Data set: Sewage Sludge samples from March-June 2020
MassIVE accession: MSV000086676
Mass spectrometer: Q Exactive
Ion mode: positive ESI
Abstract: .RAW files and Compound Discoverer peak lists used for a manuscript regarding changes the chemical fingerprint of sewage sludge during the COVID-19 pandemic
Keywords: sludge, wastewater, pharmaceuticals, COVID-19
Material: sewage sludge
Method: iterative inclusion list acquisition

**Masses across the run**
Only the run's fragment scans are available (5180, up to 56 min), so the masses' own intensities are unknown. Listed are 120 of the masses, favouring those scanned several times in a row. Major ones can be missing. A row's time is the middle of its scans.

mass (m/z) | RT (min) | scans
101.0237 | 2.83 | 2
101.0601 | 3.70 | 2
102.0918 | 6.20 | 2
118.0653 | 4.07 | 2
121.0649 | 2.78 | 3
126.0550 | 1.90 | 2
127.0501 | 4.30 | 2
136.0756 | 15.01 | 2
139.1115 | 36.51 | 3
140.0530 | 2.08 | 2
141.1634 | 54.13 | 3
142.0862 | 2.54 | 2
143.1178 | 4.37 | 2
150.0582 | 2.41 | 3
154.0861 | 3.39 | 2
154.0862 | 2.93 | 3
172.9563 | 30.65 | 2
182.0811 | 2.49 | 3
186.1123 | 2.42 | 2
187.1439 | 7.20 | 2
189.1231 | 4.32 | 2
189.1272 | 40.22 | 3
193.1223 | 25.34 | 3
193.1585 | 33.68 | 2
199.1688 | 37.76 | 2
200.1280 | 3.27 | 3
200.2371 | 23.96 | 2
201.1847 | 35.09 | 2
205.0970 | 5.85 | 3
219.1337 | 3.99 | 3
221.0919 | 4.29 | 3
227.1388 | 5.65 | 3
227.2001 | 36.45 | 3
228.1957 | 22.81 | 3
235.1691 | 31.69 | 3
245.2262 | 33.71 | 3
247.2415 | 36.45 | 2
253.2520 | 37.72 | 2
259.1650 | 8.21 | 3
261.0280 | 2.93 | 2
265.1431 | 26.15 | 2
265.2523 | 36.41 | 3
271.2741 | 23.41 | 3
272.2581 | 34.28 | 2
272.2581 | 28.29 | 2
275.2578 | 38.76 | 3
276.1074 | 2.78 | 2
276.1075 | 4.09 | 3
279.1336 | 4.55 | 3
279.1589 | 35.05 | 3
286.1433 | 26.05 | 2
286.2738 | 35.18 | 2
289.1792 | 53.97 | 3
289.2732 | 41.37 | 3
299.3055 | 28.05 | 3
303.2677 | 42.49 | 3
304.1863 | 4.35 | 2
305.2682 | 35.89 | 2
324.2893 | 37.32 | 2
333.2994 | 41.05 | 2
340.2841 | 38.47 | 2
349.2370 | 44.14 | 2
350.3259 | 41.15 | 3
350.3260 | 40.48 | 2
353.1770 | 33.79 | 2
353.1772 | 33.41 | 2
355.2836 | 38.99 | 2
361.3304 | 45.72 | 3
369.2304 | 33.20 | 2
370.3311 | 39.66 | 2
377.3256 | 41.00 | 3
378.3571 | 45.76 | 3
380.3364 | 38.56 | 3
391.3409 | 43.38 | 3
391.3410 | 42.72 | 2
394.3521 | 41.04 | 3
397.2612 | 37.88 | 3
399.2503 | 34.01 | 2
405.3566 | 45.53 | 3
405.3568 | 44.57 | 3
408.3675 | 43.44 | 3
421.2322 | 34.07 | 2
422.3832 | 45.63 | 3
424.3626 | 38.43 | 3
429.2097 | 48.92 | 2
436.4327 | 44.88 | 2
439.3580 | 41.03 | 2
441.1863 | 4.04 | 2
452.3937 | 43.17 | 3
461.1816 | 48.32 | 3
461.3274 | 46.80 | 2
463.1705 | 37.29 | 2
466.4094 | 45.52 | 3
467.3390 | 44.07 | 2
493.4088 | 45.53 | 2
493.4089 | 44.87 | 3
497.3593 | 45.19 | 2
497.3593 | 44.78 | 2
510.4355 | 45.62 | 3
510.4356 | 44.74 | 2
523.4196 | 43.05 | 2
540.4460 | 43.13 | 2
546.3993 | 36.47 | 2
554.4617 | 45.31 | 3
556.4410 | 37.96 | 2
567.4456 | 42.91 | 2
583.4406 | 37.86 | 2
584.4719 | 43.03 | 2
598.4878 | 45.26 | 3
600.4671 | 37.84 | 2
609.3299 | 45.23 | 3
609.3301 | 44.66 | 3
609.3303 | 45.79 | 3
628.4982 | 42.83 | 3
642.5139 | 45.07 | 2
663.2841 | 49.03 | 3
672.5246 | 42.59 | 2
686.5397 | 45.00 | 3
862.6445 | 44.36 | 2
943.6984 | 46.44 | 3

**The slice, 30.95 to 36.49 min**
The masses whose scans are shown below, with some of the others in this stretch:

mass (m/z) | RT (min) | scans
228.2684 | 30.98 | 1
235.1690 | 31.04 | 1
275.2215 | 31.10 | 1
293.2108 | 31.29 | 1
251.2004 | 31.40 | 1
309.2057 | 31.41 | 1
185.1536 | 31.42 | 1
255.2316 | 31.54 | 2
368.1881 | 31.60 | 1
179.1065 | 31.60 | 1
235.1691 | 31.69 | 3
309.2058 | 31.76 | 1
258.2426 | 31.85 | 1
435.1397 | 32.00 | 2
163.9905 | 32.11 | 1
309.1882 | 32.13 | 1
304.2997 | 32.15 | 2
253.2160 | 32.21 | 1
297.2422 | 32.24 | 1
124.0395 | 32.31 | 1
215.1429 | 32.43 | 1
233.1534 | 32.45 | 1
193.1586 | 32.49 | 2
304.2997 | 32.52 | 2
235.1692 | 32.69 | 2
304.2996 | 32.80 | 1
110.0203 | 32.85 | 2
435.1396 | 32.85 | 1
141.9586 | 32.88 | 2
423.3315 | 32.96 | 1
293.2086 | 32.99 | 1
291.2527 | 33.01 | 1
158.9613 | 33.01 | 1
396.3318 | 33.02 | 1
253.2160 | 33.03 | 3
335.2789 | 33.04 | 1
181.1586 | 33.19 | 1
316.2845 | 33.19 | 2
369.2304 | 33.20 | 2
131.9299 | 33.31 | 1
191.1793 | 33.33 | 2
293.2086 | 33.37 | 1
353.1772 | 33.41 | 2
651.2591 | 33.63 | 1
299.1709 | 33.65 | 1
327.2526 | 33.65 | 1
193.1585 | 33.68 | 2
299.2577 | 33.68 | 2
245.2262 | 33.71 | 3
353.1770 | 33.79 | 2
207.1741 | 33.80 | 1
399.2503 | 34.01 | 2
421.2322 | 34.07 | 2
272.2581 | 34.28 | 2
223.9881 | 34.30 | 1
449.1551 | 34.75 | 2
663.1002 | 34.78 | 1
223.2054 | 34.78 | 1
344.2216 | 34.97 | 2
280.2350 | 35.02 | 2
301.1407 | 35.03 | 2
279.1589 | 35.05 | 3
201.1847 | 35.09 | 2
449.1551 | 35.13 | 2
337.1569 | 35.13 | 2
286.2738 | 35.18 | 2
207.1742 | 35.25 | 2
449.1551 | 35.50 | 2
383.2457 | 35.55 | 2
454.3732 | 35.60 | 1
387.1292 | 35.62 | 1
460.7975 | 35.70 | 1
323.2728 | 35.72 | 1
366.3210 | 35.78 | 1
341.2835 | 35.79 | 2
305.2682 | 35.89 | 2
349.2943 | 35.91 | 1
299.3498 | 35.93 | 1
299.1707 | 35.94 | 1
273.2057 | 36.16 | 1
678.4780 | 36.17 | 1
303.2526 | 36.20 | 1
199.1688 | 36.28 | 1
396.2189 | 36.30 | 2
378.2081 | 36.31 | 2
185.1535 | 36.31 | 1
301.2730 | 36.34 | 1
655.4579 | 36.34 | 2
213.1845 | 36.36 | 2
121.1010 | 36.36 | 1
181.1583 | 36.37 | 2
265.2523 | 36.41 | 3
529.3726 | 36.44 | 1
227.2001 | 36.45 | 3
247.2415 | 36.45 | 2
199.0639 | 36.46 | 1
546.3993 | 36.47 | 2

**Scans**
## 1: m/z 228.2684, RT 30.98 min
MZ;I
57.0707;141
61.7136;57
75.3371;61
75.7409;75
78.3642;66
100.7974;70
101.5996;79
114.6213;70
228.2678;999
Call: Composition C15H34N+; not identified further. A better scan would help confirm this.

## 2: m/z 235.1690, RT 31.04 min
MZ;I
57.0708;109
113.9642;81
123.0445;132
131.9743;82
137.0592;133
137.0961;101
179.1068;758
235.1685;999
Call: Likely 3,5-Ditert-butyl-4-hydroxybenzaldehyde, CC(C)(C)c1cc(C=O)cc(C(C)(C)C)c1O (C15H22O2, [M+H]+). Estimated probability 0.84.
Assigned peaks: 57.0708 C4H9+ (loss of C11H14O2); 123.0445 C7H7O2+ (loss of C8H16); 137.0592 C8H9O2+ (loss of C7H14); 137.0961 C9H13O+ (loss of C6H10O); 179.1068 C11H15O2+ (loss of C4H8); 235.1685 precursor
Possible structures for C15H22O2 [M+H]+ (probability): 3,5-Ditert-butyl-4-hydroxybenzaldehyde, CC(C)(C)c1cc(C=O)cc(C(C)(C)C)c1O (84%); 3,5-Di-tert-butylsalicylaldehyde, CC(C)(C)c1cc(C=O)c(O)c(C(C)(C)C)c1 (6%); none of these (10%)

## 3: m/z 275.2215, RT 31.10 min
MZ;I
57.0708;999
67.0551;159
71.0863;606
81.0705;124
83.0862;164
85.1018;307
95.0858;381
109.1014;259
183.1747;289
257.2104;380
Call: Lipid MG 12:0 (C15H30O4, [M+H]+); chains and positions are not fixed. Estimated probability 0.94.
Assigned peaks: 57.0708 C4H9+; 67.0551 C5H7+; 71.0863 C5H11+; 81.0705 C6H9+; 83.0862 C6H11+ (loss of C9H20O4); 85.1018 C6H13+ (loss of C9H18O4); 95.0858 C7H11+; 109.1014 C8H13+; 183.1747 C12H23O+ (loss of C3H8O3)

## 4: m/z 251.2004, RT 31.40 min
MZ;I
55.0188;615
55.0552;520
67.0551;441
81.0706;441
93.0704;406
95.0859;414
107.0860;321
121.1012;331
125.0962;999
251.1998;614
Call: Low-mass fragments fit 125.0962 C8H13O+, 121.1012 C9H13+, 107.0860 C8H11+, 95.0859 C7H11+, 93.0704 C7H9+, 81.0706 C6H9+.

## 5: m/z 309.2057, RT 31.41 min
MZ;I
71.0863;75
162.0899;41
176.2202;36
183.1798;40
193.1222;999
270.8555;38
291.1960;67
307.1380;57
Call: Ion formula probably C18H29O4+. Estimated probability 0.83.
Assigned peaks: 71.0863 C5H11+; 193.1222 C12H17O2+ (loss of C6H12O2); 291.1960 C18H27O3+ (loss of H2O)

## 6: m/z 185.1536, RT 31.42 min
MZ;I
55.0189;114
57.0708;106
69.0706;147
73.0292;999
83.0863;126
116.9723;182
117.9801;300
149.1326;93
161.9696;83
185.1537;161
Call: Ion formula probably C11H21O2+. The call may need more than this one scan. Estimated probability 0.71.
Assigned peaks: 55.0189 C3H3O+ (loss of C8H18O); 57.0708 C4H9+ (loss of C7H12O2); 69.0706 C5H9+ (loss of C6H12O2); 73.0292 C3H5O2+ (loss of C8H16); 83.0863 C6H11+ (loss of C5H10O2); 149.1326 C11H17+ (loss of 2 H2O); 185.1537 precursor

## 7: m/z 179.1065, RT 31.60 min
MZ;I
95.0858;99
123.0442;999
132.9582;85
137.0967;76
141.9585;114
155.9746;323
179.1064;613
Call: Likely formula C11H14O2 ([M+H]+, ion C11H15O2+). Estimated probability 0.96.
Assigned peaks: 95.0858 C7H11+ (loss of C4H4O2); 123.0442 C7H7O2+ (loss of C4H8); 137.0967 C9H13O+ (loss of C2H2O); 179.1064 precursor
Possible structures for C11H14O2 [M+H]+ (probability): Butyl benzoate, CCCCOC(=O)c1ccccc1 (5%); Isobutyl benzoate, CC(C)COC(=O)c1ccccc1 (4%); 4-(3-methylbut-3-enyl)benzene-1,2-diol, C=C(C)CCc1ccc(O)c(O)c1 (3%); CC1(C)CCc2cc(O)ccc2O1 (3%); none of these (85%)

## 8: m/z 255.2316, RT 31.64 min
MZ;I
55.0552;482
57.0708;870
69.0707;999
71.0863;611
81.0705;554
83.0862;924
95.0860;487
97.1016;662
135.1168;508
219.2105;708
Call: Composition C16H31O2+; not identified further. Estimated probability 1.00. Likely class: Fatty Acyls.
Assigned peaks: 55.0552 C4H7+; 57.0708 C4H9+ (loss of C12H22O2); 69.0707 C5H9+ (loss of C11H22O2); 71.0863 C5H11+ (loss of C11H20O2); 81.0705 C6H9+ (loss of C10H22O2); 83.0862 C6H11+ (loss of C10H20O2); 95.0860 C7H11+ (loss of C9H20O2); 97.1016 C7H13+ (loss of C9H18O2); 135.1168 C10H15+; 219.2105 C16H27+ (loss of 2 H2O)

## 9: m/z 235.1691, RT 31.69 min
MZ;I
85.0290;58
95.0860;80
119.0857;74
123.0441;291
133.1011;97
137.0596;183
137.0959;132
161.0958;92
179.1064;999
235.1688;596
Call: Composition C15H23O2+; not identified further. Estimated probability 0.99.
Assigned peaks: 85.0290 C4H5O2+ (loss of C11H18); 95.0860 C7H11+ (loss of C8H12O2); 119.0857 C9H11+ (loss of C6H12O2); 123.0441 C7H7O2+ (loss of C8H16); 133.1011 C10H13+ (loss of C5H10O2); 137.0596 C8H9O2+ (loss of C7H14); 137.0959 C9H13O+ (loss of C6H10O); 161.0958 C11H13O+ (loss of C4H10O); 179.1064 C11H15O2+ (loss of C4H8); 235.1688 precursor

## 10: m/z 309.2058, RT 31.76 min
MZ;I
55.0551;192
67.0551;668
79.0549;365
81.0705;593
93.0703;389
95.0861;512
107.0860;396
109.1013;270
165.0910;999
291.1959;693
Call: Composition C18H29O4+; not identified further. Estimated probability 0.99.
Assigned peaks: 55.0551 C4H7+; 67.0551 C5H7+; 79.0549 C6H7+; 81.0705 C6H9+; 93.0703 C7H9+; 95.0861 C7H11+; 107.0860 C8H11+; 109.1013 C8H13+; 165.0910 C10H13O2+ (loss of C8H16O2); 291.1959 C18H27O3+ (loss of H2O)

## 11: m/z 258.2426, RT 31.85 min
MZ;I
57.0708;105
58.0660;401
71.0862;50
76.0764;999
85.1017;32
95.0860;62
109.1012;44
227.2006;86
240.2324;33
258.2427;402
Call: Likely formula C15H31NO2 ([M+H]+, ion C15H32NO2+). Estimated probability 0.98. Likely class: Fatty Acyls.
Assigned peaks: 57.0708 C4H9+; 58.0660 C3H8N+; 71.0862 C5H11+ (loss of C10H21NO2); 76.0764 C3H10NO+ (loss of C12H22O); 95.0860 C7H11+; 109.1012 C8H13+; 227.2006 C14H27O2+ (loss of CH5N); 258.2427 precursor

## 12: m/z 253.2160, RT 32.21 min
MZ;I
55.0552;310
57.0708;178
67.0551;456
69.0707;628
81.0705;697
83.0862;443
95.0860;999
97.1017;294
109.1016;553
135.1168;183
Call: Composition C16H29O2+; not identified further. Estimated probability 1.00. Likely class: Fatty Acyls.
Assigned peaks: 55.0552 C4H7+ (loss of C12H22O2); 57.0708 C4H9+ (loss of C12H20O2); 67.0551 C5H7+ (loss of C11H22O2); 69.0707 C5H9+ (loss of C11H20O2); 81.0705 C6H9+ (loss of C10H20O2); 83.0862 C6H11+ (loss of C10H18O2); 95.0860 C7H11+ (loss of C9H18O2); 97.1017 C7H13+ (loss of C9H16O2); 109.1016 C8H13+ (loss of C8H16O2); 135.1168 C10H15+ (loss of C6H14O2)

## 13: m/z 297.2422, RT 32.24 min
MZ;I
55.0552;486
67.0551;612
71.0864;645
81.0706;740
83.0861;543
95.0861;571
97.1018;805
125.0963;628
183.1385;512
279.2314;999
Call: Composition C18H33O3+; not identified further. Estimated probability 1.00.
Assigned peaks: 55.0552 C4H7+; 67.0551 C5H7+; 71.0864 C5H11+; 81.0706 C6H9+; 83.0861 C6H11+; 95.0861 C7H11+; 97.1018 C7H13+; 125.0963 C8H13O+ (loss of C10H20O2); 183.1385 C11H19O2+ (loss of C7H14O)

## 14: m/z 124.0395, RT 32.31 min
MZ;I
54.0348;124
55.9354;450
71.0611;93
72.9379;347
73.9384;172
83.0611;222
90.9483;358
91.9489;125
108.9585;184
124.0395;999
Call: Likely formula C6H5NO2 ([M+H]+, ion C6H6NO2+).

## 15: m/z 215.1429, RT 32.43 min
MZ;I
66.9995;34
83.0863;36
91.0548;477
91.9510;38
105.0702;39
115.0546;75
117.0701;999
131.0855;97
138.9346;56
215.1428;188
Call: Composition C15H19O+; not identified further. Estimated probability 1.00.
Assigned peaks: 91.0548 C7H7+ (loss of C8H12O); 115.0546 C9H7+ (loss of C6H12O); 117.0701 C9H9+ (loss of C6H10O); 131.0855 C10H11+ (loss of C5H8O); 215.1428 precursor

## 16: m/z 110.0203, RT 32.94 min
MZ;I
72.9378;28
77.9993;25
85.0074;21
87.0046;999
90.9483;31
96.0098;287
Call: Likely inorganic or metal-containing ion. Estimated probability 0.92.

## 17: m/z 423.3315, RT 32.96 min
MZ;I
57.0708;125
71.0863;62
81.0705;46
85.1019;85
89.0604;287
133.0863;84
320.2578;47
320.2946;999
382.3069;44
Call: Low-mass fragments fit 133.0863 C6H13O3+, 89.0604 C4H9O2+, 85.1019 C6H13+.

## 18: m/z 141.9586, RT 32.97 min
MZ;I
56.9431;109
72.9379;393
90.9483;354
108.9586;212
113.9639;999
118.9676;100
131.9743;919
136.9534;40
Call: Likely inorganic or metal-containing ion. Estimated probability 0.80.

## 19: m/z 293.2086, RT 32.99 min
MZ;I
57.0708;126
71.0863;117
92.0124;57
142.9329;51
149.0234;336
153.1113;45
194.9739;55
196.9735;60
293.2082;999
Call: Ion formula probably C16H30NaO3+. This ion alone may not settle the call.

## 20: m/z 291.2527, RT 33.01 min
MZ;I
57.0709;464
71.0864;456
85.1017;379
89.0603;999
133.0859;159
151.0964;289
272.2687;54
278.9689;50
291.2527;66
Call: Tentatively 2-[2-(2-decoxyethoxy)ethoxy]ethanol, CCCCCCCCCCOCCOCCOCCO or a related isomer (C16H34O4, [M+H]+). Estimated probability 0.65. Likely class: Organooxygen compounds.
Assigned peaks: 57.0709 C4H9+; 71.0864 C5H11+; 85.1017 C6H13+; 151.0964 C6H15O4+ (loss of C10H20); 291.2527 precursor

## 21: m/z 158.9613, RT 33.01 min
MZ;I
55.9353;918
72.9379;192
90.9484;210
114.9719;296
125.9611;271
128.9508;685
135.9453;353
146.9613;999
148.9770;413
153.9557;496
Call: Likely salt cluster ion. Estimated probability 0.80.

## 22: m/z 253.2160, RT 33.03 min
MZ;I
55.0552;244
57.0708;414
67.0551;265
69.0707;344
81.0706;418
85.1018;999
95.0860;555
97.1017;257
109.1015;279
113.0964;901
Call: [M+H-H2O]+ of C16H30O3; best candidate, uncertain: 10-keto palmitic acid, CCCCCCC(=O)CCCCCCCCC(=O)O. Estimated probability 0.58. Likely class: Fatty Acyls.
Assigned peaks: 55.0552 C4H7+ (loss of C12H22O2); 57.0708 C4H9+ (loss of C12H20O2); 67.0551 C5H7+ (loss of C11H22O2); 69.0707 C5H9+ (loss of C11H20O2); 81.0706 C6H9+ (loss of C10H20O2); 85.1018 C6H13+ (loss of C10H16O2); 95.0860 C7H11+ (loss of C9H18O2); 97.1017 C7H13+ (loss of C9H16O2); 109.1015 C8H13+ (loss of C8H16O2); 113.0964 C7H13O+ (loss of C9H16O)
Possible structures for C16H30O3 [M+H-H2O]+ (probability): 10-keto palmitic acid, CCCCCCC(=O)CCCCCCCCC(=O)O (58%); none of these (42%)

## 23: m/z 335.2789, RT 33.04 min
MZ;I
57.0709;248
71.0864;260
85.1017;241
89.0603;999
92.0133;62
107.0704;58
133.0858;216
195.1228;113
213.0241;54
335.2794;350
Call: Tentatively 2-[2-[2-(2-decoxyethoxy)ethoxy]ethoxy]ethanol, CCCCCCCCCCOCCOCCOCCOCCO or a related isomer (C18H38O5, [M+H]+). Estimated probability 0.69. Likely class: Organooxygen compounds.
Assigned peaks: 57.0709 C4H9+; 71.0864 C5H11+; 85.1017 C6H13+; 107.0704 C4H11O3+; 195.1228 C8H19O5+ (loss of C10H20); 335.2794 precursor

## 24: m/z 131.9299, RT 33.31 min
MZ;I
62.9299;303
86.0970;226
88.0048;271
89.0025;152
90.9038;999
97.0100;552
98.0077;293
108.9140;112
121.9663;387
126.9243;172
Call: Likely iron adduct ion: FeC2H3NCl+. Estimated probability 0.97.

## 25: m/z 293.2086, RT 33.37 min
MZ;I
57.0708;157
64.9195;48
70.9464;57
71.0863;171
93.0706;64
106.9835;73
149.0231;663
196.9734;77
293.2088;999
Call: Ion formula probably C16H30NaO3+. This ion alone may not settle the call.

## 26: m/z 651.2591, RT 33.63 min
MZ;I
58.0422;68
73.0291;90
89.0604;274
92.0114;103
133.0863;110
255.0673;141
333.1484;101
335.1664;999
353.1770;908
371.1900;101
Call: Low-mass fragments fit 133.0863 C6H13O3+, 89.0604 C4H9O2+, 73.0291 C3H5O2+.

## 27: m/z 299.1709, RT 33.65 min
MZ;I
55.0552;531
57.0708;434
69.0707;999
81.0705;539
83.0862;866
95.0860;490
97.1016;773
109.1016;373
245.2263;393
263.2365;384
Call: Low-mass fragments fit 97.1016 C7H13+, 95.0860 C7H11+, 83.0862 C6H11+, 81.0705 C6H9+.

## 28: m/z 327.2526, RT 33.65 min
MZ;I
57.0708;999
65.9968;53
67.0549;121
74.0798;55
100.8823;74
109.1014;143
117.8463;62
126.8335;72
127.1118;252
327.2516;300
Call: Ion formula probably C19H35O4+.
Assigned peaks: 57.0708 C4H9+; 67.0549 C5H7+; 109.1014 C8H13+; 127.1118 C8H15O+; 327.2516 precursor

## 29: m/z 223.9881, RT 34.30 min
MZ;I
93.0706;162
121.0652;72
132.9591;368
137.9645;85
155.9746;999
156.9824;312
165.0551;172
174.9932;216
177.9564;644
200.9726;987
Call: Likely inorganic or metal-containing ion. Estimated probability 0.80.

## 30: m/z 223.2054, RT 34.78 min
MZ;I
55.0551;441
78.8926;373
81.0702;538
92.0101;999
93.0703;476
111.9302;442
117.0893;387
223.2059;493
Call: Likely formula C15H26O ([M+H]+, ion C15H27O+).

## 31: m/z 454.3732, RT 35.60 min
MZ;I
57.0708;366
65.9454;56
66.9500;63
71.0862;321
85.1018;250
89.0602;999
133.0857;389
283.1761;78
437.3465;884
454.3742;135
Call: Tentatively CCCCCCCCCCCOCCOCCOCCOCCOCCOCCO or a related isomer (C23H48O7, [M+NH4]+). Estimated probability 0.65. Likely class: Organooxygen compounds.
Assigned peaks: 57.0708 C4H9+; 71.0862 C5H11+; 85.1018 C6H13+; 89.0602 C4H9O2+; 133.0857 C6H13O3+; 283.1761 C12H27O7+ (loss of C11H25N); 454.3742 precursor

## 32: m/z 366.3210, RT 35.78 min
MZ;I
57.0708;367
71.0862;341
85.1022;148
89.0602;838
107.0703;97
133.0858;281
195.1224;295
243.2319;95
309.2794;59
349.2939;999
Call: Likely formula C19H40O5 ([M+NH4]+, ion C19H44NO5+). Estimated probability 0.92. Likely class: Organooxygen compounds.
Assigned peaks: 57.0708 C4H9+; 71.0862 C5H11+; 85.1022 C6H13+; 107.0703 C4H11O3+; 195.1224 C8H19O5+ (loss of C11H25N)
Possible structures for C19H40O5 [M+NH4]+ (probability): 2-[2-[2-(2-undecoxyethoxy)ethoxy]ethoxy]ethanol, CCCCCCCCCCCOCCOCCOCCOCCO (49%); none of these (51%)

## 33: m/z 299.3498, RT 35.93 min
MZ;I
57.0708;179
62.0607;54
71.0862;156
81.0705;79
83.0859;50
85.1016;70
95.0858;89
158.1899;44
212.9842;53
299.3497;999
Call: Low-mass fragments fit 95.0858 C7H11+, 85.1016 C6H13+, 83.0859 C6H11+, 81.0705 C6H9+, 71.0862 C5H11+, 62.0607 C2H8NO+.

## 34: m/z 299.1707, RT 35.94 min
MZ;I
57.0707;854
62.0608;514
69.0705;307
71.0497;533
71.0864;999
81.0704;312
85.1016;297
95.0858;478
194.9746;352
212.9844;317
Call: Low-mass fragments fit 95.0858 C7H11+, 85.1016 C6H13+, 81.0704 C6H9+, 71.0497 C4H7O+, 69.0705 C5H9+.

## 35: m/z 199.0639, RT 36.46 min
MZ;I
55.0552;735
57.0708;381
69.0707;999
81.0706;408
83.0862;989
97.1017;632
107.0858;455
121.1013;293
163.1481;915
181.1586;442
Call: Low-mass fragments fit 107.0858 C8H11+, 83.0862 C6H11+, 81.0706 C6H9+.

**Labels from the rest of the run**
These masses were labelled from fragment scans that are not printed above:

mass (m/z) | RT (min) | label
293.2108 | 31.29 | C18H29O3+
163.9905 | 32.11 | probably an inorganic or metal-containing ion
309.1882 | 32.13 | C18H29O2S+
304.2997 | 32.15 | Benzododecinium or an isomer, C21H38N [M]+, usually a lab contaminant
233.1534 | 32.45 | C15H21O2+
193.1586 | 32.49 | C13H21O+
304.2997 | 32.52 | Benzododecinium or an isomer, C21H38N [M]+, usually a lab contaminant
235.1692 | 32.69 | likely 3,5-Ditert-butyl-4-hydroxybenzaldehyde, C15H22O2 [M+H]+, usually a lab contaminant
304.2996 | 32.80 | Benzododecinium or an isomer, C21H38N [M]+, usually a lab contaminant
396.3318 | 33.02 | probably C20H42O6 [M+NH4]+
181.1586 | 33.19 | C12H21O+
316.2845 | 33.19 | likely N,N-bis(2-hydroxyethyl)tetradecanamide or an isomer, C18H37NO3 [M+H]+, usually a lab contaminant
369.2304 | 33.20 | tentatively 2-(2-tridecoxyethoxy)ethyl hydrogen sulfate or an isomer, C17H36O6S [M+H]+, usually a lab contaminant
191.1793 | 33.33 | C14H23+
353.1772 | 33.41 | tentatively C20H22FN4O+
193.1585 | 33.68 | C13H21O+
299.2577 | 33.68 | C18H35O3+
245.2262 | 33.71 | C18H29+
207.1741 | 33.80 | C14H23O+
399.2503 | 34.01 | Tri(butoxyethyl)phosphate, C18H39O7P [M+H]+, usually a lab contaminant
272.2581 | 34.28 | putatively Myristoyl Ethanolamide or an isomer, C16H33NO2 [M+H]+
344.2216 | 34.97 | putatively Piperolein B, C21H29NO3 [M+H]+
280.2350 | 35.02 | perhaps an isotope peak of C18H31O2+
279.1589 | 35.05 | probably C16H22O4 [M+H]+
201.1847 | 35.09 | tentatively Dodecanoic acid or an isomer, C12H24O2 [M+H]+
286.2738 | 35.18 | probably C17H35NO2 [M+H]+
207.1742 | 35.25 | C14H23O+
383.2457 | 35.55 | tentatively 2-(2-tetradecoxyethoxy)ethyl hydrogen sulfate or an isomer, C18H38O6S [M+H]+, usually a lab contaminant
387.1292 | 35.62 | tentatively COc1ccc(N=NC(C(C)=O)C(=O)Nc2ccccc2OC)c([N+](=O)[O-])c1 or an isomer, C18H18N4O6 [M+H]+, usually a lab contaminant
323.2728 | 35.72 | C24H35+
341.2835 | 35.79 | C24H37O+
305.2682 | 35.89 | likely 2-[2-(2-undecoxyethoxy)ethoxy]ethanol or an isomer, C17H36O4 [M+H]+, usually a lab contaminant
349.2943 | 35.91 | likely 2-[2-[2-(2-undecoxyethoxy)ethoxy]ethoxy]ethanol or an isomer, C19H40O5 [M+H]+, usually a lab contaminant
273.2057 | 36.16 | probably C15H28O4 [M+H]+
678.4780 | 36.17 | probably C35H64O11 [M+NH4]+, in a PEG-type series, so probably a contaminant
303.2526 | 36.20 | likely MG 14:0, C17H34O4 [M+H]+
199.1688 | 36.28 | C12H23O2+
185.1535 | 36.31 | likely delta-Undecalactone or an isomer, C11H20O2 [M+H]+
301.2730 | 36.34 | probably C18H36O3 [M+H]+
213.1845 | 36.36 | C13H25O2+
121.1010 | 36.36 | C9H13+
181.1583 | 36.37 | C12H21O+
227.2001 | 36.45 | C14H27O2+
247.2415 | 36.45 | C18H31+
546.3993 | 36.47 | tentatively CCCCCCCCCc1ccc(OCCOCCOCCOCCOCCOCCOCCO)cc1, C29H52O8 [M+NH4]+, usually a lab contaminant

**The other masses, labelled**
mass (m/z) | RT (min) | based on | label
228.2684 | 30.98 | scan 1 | probably C15H34N+
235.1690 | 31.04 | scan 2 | likely 3,5-Ditert-butyl-4-hydroxybenzaldehyde, C15H22O2 [M+H]+, usually a lab contaminant
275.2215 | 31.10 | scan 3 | MG 12:0, C15H30O4 [M+H]+
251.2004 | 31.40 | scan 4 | no label
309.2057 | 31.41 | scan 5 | tentatively C18H29O4+
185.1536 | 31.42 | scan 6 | tentatively C11H21O2+
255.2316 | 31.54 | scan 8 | C16H31O2+
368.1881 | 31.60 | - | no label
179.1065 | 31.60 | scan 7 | probably C11H14O2 [M+H]+
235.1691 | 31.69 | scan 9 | C15H23O2+
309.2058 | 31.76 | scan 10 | C18H29O4+
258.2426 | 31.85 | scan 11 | probably C15H31NO2 [M+H]+
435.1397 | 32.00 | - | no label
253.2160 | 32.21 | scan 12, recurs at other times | C16H29O2+ (perhaps background, or a peak's tail)
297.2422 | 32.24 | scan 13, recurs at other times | C18H33O3+ (perhaps background, or a peak's tail)
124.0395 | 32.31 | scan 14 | probably C6H5NO2 [M+H]+
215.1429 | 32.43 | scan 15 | C15H19O+
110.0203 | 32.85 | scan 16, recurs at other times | probably an inorganic or metal-containing ion (perhaps background, or a peak's tail)
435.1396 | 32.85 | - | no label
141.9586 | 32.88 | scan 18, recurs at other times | probably an inorganic or metal-containing ion (perhaps background, or a peak's tail)
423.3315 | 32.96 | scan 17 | no label
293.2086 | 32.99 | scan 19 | tentatively C16H30NaO3+
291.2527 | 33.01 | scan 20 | tentatively 2-[2-(2-decoxyethoxy)ethoxy]ethanol or an isomer, C16H34O4 [M+H]+, usually a lab contaminant
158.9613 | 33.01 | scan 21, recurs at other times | probably a salt cluster ion (perhaps background, or a peak's tail)
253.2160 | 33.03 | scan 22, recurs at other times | tentatively 10-keto palmitic acid, C16H30O3 [M+H-H2O]+ (perhaps background, or a peak's tail)
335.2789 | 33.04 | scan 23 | tentatively 2-[2-[2-(2-decoxyethoxy)ethoxy]ethoxy]ethanol or an isomer, C18H38O5 [M+H]+, usually a lab contaminant
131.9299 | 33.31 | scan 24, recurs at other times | probably an iron adduct ion (perhaps background, or a peak's tail)
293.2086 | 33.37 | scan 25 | tentatively C16H30NaO3+
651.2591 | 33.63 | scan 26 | no label
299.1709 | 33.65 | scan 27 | no label
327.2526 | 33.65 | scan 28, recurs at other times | tentatively C19H35O4+ (perhaps background, or a peak's tail)
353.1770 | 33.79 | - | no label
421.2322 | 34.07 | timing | probably [M+Na]+ of the molecule that gives 399.2503 (Tri(butoxyethyl)phosphate), usually a lab contaminant
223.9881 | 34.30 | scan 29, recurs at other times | probably an inorganic or metal-containing ion (perhaps background, or a peak's tail)
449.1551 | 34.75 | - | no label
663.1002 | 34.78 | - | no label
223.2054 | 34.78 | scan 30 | probably C15H26O [M+H]+
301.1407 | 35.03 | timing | probably [M+Na]+ of the molecule that gives 279.1589 (C16H22O4)
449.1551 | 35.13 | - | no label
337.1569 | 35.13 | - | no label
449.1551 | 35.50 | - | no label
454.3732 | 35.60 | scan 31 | tentatively CCCCCCCCCCCOCCOCCOCCOCCOCCOCCO or an isomer, C23H48O7 [M+NH4]+, usually a lab contaminant
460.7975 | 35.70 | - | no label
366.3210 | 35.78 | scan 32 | probably C19H40O5 [M+NH4]+
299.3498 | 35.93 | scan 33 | no label
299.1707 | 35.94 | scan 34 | no label
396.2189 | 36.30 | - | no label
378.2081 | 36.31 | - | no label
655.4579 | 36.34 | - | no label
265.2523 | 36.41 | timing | probably [M+H-2H2O]+ of the molecule that gives 301.2730 (C18H36O3)
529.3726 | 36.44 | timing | probably [M+H]+ of the molecule that gives 546.3993 (tentatively CCCCCCCCCc1ccc(OCCOCCOCCOCCOCCOCCOCCO)cc1), usually a lab contaminant
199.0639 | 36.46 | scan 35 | no label

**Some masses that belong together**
- At 34.01 min, 2 masses probably come from one molecule, Tri(butoxyethyl)phosphate (C18H39O7P), usually a lab contaminant: 399.2503 [M+H]+ and 421.2322 [M+Na]+.
- At 35.05 min, 2 masses probably come from one molecule, C16H22O4: 279.1589 [M+H]+ and 301.1407 [M+Na]+.
- At 36.34 min, 2 masses probably come from one molecule, C18H36O3: 301.2730 [M+H]+ and 265.2523 [M+H-2H2O]+.
- At 36.47 min, 2 masses probably come from one molecule, tentatively CCCCCCCCCc1ccc(OCCOCCOCCOCCOCCOCCOCCO)cc1 (C29H52O8), usually a lab contaminant: 546.3993 [M+NH4]+ and 529.3726 [M+H]+.